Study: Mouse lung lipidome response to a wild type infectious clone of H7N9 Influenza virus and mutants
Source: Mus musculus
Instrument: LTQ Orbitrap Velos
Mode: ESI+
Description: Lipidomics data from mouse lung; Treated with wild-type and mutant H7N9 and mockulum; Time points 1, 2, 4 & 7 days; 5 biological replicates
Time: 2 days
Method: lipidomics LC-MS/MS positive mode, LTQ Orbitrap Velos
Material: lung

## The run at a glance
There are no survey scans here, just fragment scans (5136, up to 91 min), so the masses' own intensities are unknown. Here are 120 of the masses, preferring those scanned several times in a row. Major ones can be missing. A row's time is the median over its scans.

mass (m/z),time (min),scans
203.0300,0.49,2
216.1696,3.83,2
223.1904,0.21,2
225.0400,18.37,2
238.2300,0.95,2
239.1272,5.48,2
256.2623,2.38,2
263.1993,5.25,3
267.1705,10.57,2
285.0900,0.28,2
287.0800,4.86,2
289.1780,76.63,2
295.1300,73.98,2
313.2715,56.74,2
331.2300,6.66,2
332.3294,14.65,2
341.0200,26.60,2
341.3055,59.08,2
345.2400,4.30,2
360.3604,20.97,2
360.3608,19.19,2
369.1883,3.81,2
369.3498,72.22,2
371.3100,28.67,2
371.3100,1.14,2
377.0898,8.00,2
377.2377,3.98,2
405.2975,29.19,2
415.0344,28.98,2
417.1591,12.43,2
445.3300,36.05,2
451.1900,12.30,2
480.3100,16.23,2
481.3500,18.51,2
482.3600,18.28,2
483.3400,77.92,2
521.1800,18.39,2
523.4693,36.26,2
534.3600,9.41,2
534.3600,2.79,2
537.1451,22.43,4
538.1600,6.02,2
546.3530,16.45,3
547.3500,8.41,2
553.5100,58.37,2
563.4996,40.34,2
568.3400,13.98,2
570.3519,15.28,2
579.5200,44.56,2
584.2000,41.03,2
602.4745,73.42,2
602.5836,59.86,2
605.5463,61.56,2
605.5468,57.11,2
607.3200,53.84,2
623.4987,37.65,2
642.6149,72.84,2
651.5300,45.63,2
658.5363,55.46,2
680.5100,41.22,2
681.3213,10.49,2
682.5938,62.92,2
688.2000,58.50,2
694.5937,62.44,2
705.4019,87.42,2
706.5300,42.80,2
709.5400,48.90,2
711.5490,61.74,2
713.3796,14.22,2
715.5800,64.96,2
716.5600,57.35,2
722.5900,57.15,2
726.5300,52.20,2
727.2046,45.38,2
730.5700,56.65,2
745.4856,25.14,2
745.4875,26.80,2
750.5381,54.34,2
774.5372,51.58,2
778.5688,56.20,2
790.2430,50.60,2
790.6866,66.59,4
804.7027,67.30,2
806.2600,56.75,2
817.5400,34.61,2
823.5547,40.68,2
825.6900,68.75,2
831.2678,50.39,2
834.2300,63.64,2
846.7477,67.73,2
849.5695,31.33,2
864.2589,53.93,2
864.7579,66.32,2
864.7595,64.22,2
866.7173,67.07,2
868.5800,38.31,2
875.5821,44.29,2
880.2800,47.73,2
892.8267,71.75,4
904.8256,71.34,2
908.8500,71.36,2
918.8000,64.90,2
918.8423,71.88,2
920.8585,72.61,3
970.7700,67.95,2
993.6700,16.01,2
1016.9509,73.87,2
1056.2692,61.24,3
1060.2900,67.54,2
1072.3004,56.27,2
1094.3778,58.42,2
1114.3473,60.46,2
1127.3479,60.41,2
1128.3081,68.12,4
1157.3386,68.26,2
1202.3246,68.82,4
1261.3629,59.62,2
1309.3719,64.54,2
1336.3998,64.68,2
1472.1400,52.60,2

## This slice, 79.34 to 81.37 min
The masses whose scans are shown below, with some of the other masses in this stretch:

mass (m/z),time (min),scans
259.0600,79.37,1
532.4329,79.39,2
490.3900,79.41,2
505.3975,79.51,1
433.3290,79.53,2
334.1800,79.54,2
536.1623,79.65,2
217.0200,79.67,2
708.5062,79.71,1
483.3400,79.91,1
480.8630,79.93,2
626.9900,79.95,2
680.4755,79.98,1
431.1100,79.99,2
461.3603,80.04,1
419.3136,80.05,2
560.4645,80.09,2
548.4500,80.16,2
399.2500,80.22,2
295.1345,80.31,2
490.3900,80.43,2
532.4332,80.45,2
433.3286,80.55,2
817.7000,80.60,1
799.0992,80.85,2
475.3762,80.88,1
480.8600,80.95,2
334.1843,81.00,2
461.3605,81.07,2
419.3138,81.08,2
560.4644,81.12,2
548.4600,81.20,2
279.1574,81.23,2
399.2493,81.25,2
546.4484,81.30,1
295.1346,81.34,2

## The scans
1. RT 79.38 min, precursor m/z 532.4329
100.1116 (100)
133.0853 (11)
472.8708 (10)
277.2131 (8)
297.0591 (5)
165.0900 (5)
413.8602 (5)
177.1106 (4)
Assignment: Tentative composition C33H58NO4+. This scan alone may not settle the call. Confidence 0.78.
Peak assignments: 100.1116 = C6H14N+; 165.0900 = C10H13O2+

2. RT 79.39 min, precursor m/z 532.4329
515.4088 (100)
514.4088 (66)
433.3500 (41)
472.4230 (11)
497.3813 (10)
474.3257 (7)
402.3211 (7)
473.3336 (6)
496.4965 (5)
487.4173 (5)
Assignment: Tentative composition C33H58NO4+.

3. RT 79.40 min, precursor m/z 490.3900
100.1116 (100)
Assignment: Small ions: 100.1116 C6H14N+. Tentative formulas, best first: C27H56NO4S+ 0.20.

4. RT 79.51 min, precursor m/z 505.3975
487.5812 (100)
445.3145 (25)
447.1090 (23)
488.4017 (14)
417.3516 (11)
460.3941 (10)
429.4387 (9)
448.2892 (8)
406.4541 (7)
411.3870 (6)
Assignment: Tentative composition C30H53N2O4+. This scan alone may not settle the call.

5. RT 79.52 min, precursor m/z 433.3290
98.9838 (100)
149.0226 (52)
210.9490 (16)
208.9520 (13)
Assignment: Tentative composition C27H45O4+. Much of the strong signal is not assigned to this ion.

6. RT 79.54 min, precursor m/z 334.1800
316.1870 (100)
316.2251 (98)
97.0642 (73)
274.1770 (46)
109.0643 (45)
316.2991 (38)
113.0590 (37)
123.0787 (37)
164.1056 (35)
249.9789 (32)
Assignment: Small ions: 113.0590 C6H9O2+, 109.0643 C7H9O+, 97.0642 C6H9O+.

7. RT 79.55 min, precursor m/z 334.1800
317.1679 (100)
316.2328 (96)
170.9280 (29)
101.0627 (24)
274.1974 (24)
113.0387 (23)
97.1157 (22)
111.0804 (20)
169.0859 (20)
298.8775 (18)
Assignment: Small ions: 113.0387 C9H5+, 111.0804 C7H11O+.

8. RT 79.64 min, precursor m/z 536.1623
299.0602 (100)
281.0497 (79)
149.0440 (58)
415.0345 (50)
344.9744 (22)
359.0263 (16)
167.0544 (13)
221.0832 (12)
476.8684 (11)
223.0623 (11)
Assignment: Small ions: 149.0440 C5H9O5+.

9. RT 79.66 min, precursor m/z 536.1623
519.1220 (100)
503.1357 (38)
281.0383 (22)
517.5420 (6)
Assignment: Reads as siloxane background ion. This scan alone may not settle the call. Confidence 0.93.

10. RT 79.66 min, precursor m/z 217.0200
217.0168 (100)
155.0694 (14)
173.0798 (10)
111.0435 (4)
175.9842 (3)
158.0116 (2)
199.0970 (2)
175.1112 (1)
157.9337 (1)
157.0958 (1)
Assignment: Not annotated.

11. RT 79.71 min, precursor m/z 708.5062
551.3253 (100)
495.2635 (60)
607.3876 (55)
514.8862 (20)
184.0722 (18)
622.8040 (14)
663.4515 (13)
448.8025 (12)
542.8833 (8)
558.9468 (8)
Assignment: Neutral losses: C2H7N to 663.4515.

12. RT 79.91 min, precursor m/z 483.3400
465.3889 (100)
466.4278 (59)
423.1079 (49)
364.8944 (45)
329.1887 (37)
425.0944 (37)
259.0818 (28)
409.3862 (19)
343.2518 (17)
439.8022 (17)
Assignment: Tentative composition C29H48NaO4+. This scan alone may not settle the call.

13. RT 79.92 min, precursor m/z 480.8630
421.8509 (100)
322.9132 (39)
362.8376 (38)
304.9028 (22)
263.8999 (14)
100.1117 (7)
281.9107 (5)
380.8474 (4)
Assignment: Reads as inorganic or metal-containing ion. Confidence 0.80.

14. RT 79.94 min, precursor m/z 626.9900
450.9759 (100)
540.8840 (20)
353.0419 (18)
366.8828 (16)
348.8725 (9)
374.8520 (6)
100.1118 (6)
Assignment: Reads as inorganic or metal-containing ion. Confidence 0.80.

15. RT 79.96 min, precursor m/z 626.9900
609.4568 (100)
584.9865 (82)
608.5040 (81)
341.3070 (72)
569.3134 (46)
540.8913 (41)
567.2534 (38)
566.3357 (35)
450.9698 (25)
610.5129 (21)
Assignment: Reads as inorganic or metal-containing ion. This scan alone may not settle the call. Confidence 0.78.

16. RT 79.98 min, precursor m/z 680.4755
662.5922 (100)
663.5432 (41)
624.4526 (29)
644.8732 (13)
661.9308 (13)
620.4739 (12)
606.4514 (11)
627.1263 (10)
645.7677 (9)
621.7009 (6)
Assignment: Tentative composition C42H67NO4P+. This ion alone may not settle the call. Much of the strong signal is not assigned to this ion.

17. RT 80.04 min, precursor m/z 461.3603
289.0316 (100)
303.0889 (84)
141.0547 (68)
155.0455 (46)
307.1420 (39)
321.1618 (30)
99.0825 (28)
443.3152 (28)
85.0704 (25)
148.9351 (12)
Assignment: Tentative composition C29H49O4+. This scan alone may not settle the call. Much of the strong signal is not assigned to this ion.

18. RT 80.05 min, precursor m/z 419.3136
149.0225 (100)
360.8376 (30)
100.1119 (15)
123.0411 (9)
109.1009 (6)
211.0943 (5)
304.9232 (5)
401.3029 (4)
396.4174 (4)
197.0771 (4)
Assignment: [M+H]+ of C26H42O4; a weak lead is Diisononyl phthalate, CC(C)CCCCCCOC(=O)c1ccccc1C(=O)OCCCCCCC(C)C or something close to it. Confidence 0.55.
Ranked candidates for C26H42O4 [M+H]+: Diisononyl phthalate, CC(C)CCCCCCOC(=O)c1ccccc1C(=O)OCCCCCCC(C)C: 0.49; none of these: 0.51
Peak assignments: 109.1009 = C8H13+; 149.0225 = C8H5O3+; 401.3029 = C26H41O3+ (H2O lost)

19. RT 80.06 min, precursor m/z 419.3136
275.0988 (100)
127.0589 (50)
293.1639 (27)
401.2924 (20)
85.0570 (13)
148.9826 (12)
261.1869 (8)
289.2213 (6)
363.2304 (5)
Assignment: Tentative composition C26H43O4+. This scan alone may not settle the call. Much of the strong signal is not assigned to this ion.

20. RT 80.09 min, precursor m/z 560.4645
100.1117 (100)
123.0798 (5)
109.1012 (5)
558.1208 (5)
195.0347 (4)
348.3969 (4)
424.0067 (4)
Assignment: Tentative composition C35H62NO4+. This scan alone may not settle the call. Confidence 0.81.
Peak assignments: 100.1117 = C6H14N+; 109.1012 = C8H13+; 123.0798 = C8H11O+

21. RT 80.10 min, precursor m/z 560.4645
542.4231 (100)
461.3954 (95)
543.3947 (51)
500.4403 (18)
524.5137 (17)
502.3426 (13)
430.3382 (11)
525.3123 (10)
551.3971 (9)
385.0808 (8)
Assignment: Tentative composition C35H62NO4+. This scan alone may not settle the call.

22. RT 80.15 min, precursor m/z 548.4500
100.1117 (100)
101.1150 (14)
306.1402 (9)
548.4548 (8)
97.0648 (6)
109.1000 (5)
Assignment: Small ions: 100.1117 C6H14N+, 97.0648 C6H9O+. Tentative formulas, best first: C30H62NO7+ 0.39.

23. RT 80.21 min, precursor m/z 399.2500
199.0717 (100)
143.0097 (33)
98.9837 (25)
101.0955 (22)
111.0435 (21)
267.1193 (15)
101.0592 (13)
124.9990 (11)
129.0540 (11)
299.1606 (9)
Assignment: [M+H]+ of C18H39O7P; probably Tri(butoxyethyl)phosphate, CCCCOCCOP(=O)(OCCOCCCC)OCCOCCCC or a near isomer. Confidence 0.85. Class: Organic phosphoric acids and derivatives.
Ranked candidates for C18H39O7P [M+H]+: Tri(butoxyethyl)phosphate, CCCCOCCOP(=O)(OCCOCCCC)OCCOCCCC: 0.40; none of these: 0.60
Peak assignments: 98.9837 = H4O4P+; 101.0592 = C5H9O2+; 101.0955 = C6H13O+; 111.0435 = C6H7O2+; 124.9990 = C2H6O4P+; 129.0540 = C6H9O3+; 143.0097 = C2H8O5P+; 199.0717 = C6H16O5P+; 299.1606 = C12H28O6P+

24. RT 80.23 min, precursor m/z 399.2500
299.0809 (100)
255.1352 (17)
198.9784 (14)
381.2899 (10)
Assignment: The ion is C18H40O7P+. This scan alone may not settle the call. Much of the strong signal is not assigned to this ion.

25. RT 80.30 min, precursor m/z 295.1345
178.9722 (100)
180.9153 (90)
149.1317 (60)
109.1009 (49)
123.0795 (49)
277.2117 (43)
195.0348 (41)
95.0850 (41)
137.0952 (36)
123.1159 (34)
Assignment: Small ions: 149.1317 C11H17+, 137.0952 C9H13O+, 123.1159 C9H15+, 109.1009 C8H13+, 95.0850 C7H11+.

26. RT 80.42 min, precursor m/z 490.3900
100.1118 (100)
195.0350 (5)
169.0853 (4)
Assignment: Small ions: 100.1118 C6H14N+. Tentative formulas, best first: C27H56NO4S+ 0.19.

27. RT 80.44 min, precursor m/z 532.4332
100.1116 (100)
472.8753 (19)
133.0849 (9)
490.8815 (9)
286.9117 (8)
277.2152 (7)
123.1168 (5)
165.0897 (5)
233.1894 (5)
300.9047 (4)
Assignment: Tentative composition C33H58NO4+. This scan alone may not settle the call. Confidence 0.74.
Peak assignments: 100.1116 = C6H14N+; 123.1168 = C9H15+; 165.0897 = C10H13O2+; 233.1894 = C16H25O+; 277.2152 = C18H29O2+

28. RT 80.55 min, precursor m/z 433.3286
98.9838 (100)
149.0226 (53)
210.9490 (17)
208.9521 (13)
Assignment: Tentative composition C27H45O4+. Much of the strong signal is not assigned to this ion.

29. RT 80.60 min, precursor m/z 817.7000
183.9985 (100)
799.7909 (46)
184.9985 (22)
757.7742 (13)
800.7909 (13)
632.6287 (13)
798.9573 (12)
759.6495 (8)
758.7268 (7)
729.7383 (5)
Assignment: Tentative composition C47H96N2O6P+. The selected precursor is its M+2 isotope peak.

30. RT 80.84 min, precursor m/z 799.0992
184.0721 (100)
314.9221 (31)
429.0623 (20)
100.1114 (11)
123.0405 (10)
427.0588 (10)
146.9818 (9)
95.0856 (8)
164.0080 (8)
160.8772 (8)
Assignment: Small ions: 100.1114 C6H14N+, 95.0856 C7H11+.

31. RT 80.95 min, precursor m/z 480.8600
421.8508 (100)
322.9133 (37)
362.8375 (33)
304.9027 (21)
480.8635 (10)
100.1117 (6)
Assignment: Reads as inorganic or metal-containing ion. Confidence 0.80.

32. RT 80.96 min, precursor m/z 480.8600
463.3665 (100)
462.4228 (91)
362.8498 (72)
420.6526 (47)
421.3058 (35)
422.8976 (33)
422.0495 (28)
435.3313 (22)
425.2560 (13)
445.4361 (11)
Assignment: Reads as inorganic or metal-containing ion. This scan alone may not settle the call. Confidence 0.78.

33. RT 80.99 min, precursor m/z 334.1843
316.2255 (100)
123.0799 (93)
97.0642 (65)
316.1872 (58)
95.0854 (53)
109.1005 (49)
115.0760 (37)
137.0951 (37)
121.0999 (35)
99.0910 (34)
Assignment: Small ions: 123.0799 C8H11O+, 121.0999 C9H13+, 109.1005 C8H13+, 99.0910 C5H11N2+, 97.0642 C6H9O+, 95.0854 C7H11+.

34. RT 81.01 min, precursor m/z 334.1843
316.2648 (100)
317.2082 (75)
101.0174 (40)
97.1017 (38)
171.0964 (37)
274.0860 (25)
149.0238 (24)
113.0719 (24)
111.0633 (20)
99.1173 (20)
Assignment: Unassigned.

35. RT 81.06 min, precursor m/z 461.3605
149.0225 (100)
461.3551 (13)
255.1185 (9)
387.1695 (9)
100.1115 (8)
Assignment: Tentative composition C29H49O4+. This scan alone may not settle the call. Confidence 0.76.
Peak assignments: 149.0225 = C8H5O3+; 461.3551 = C29H49O4+ (precursor)

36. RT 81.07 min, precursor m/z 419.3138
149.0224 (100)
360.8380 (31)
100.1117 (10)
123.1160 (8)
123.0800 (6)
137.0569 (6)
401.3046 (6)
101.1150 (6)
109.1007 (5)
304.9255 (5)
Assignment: [M+H]+ of C26H42O4; a weak lead is Diisononyl phthalate, CC(C)CCCCCCOC(=O)c1ccccc1C(=O)OCCCCCCC(C)C or something close to it. Confidence 0.55.
Ranked candidates for C26H42O4 [M+H]+: Diisononyl phthalate, CC(C)CCCCCCOC(=O)c1ccccc1C(=O)OCCCCCCC(C)C: 0.49; none of these: 0.51
Peak assignments: 109.1007 = C8H13+; 123.0800 = C8H11O+; 123.1160 = C9H15+; 149.0224 = C8H5O3+; 401.3046 = C26H41O3+ (H2O lost)

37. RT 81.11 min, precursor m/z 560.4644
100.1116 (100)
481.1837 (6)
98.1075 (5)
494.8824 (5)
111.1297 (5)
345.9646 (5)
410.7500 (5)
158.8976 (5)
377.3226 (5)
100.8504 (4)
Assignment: Tentative composition C35H62NO4+. Confidence 0.58.
Peak assignments: 100.1116 = C6H14N+

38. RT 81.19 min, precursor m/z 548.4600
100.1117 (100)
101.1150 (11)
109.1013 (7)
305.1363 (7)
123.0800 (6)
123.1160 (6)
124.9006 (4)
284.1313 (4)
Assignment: Small ions: 123.1160 C9H15+, 123.0800 C8H11O+, 109.1013 C8H13+, 100.1117 C6H14N+.

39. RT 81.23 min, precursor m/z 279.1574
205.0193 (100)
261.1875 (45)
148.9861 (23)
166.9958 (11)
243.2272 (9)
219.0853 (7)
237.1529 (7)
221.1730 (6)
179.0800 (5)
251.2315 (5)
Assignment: The ion is C16H23O4+. This scan alone may not settle the call. Much of the strong signal is not assigned to this ion.

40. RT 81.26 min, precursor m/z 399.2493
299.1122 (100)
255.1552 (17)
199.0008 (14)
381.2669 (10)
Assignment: The ion is C18H40O7P+. This scan alone may not settle the call. Much of the strong signal is not assigned to this ion.

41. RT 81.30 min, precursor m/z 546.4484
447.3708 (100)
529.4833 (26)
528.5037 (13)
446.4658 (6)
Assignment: Tentative composition C34H60NO4+. This scan alone may not settle the call.

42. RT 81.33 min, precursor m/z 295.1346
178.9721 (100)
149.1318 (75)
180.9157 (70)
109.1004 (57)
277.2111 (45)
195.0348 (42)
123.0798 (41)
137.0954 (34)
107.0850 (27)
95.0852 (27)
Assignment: Small ions: 149.1318 C11H17+, 137.0954 C9H13O+, 123.0798 C8H11O+, 109.1004 C8H13+, 107.0850 C8H11+, 95.0852 C7H11+.

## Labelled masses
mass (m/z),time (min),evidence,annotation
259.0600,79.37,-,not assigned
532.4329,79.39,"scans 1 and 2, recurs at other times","tentatively C33H58NO4+ (perhaps background, or a peak's tail)"
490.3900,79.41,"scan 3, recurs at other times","not assigned (perhaps background, or a peak's tail)"
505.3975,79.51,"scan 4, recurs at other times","tentatively C30H53N2O4+ (perhaps background, or a peak's tail)"
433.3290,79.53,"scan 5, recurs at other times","tentatively C27H45O4+ (the spectrum may be mixed) (perhaps background, or a peak's tail)"
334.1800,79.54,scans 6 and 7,not assigned
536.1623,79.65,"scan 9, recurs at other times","probably a siloxane background ion (perhaps background, or a peak's tail)"
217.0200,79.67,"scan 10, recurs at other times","not assigned (perhaps background, or a peak's tail)"
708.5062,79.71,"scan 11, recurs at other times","not assigned (perhaps background, or a peak's tail)"
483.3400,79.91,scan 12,tentatively C29H48NaO4+
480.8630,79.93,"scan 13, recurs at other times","probably an inorganic or metal-containing ion (perhaps background, or a peak's tail)"
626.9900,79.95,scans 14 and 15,probably an inorganic or metal-containing ion
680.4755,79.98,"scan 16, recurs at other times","tentatively C42H67NO4P+ (the spectrum may be mixed) (perhaps background, or a peak's tail)"
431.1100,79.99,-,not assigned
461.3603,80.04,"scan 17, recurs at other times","tentatively C29H49O4+ (the spectrum may be mixed) (perhaps background, or a peak's tail)"
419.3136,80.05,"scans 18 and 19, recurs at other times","tentatively Diisononyl phthalate or an isomer, C26H42O4 [M+H]+, usually a lab contaminant (perhaps background, or a peak's tail)"
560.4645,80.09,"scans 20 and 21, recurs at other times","tentatively C35H62NO4+ (perhaps background, or a peak's tail)"
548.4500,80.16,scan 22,not assigned
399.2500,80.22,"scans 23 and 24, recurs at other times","likely Tri(butoxyethyl)phosphate or an isomer, C18H39O7P [M+H]+, usually a lab contaminant (perhaps background, or a peak's tail)"
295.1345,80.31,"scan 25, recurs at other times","not assigned (perhaps background, or a peak's tail)"
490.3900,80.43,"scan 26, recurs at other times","not assigned (perhaps background, or a peak's tail)"
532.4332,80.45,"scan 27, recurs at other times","tentatively C33H58NO4+ (perhaps background, or a peak's tail)"
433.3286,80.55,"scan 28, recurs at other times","tentatively C27H45O4+ (the spectrum may be mixed) (perhaps background, or a peak's tail)"
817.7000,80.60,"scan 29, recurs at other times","perhaps an isotope peak of C47H96N2O6P+ (perhaps background, or a peak's tail)"
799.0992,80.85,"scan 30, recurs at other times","not assigned (perhaps background, or a peak's tail)"
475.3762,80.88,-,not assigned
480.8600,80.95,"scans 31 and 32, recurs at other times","probably an inorganic or metal-containing ion (perhaps background, or a peak's tail)"
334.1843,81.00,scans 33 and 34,not assigned
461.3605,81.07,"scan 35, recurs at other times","tentatively C29H49O4+ (perhaps background, or a peak's tail)"
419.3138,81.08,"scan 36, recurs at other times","tentatively Diisononyl phthalate or an isomer, C26H42O4 [M+H]+, usually a lab contaminant (perhaps background, or a peak's tail)"
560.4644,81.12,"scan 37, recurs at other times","tentatively C35H62NO4+ (perhaps background, or a peak's tail)"
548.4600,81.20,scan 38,not assigned
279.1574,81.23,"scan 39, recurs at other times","probably C16H23O4+ (the spectrum may be mixed) (perhaps background, or a peak's tail)"
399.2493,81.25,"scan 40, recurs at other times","probably C18H40O7P+ (the spectrum may be mixed) (perhaps background, or a peak's tail)"
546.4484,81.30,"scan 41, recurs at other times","tentatively C34H60NO4+ (perhaps background, or a peak's tail)"
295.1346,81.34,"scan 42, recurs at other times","not assigned (perhaps background, or a peak's tail)"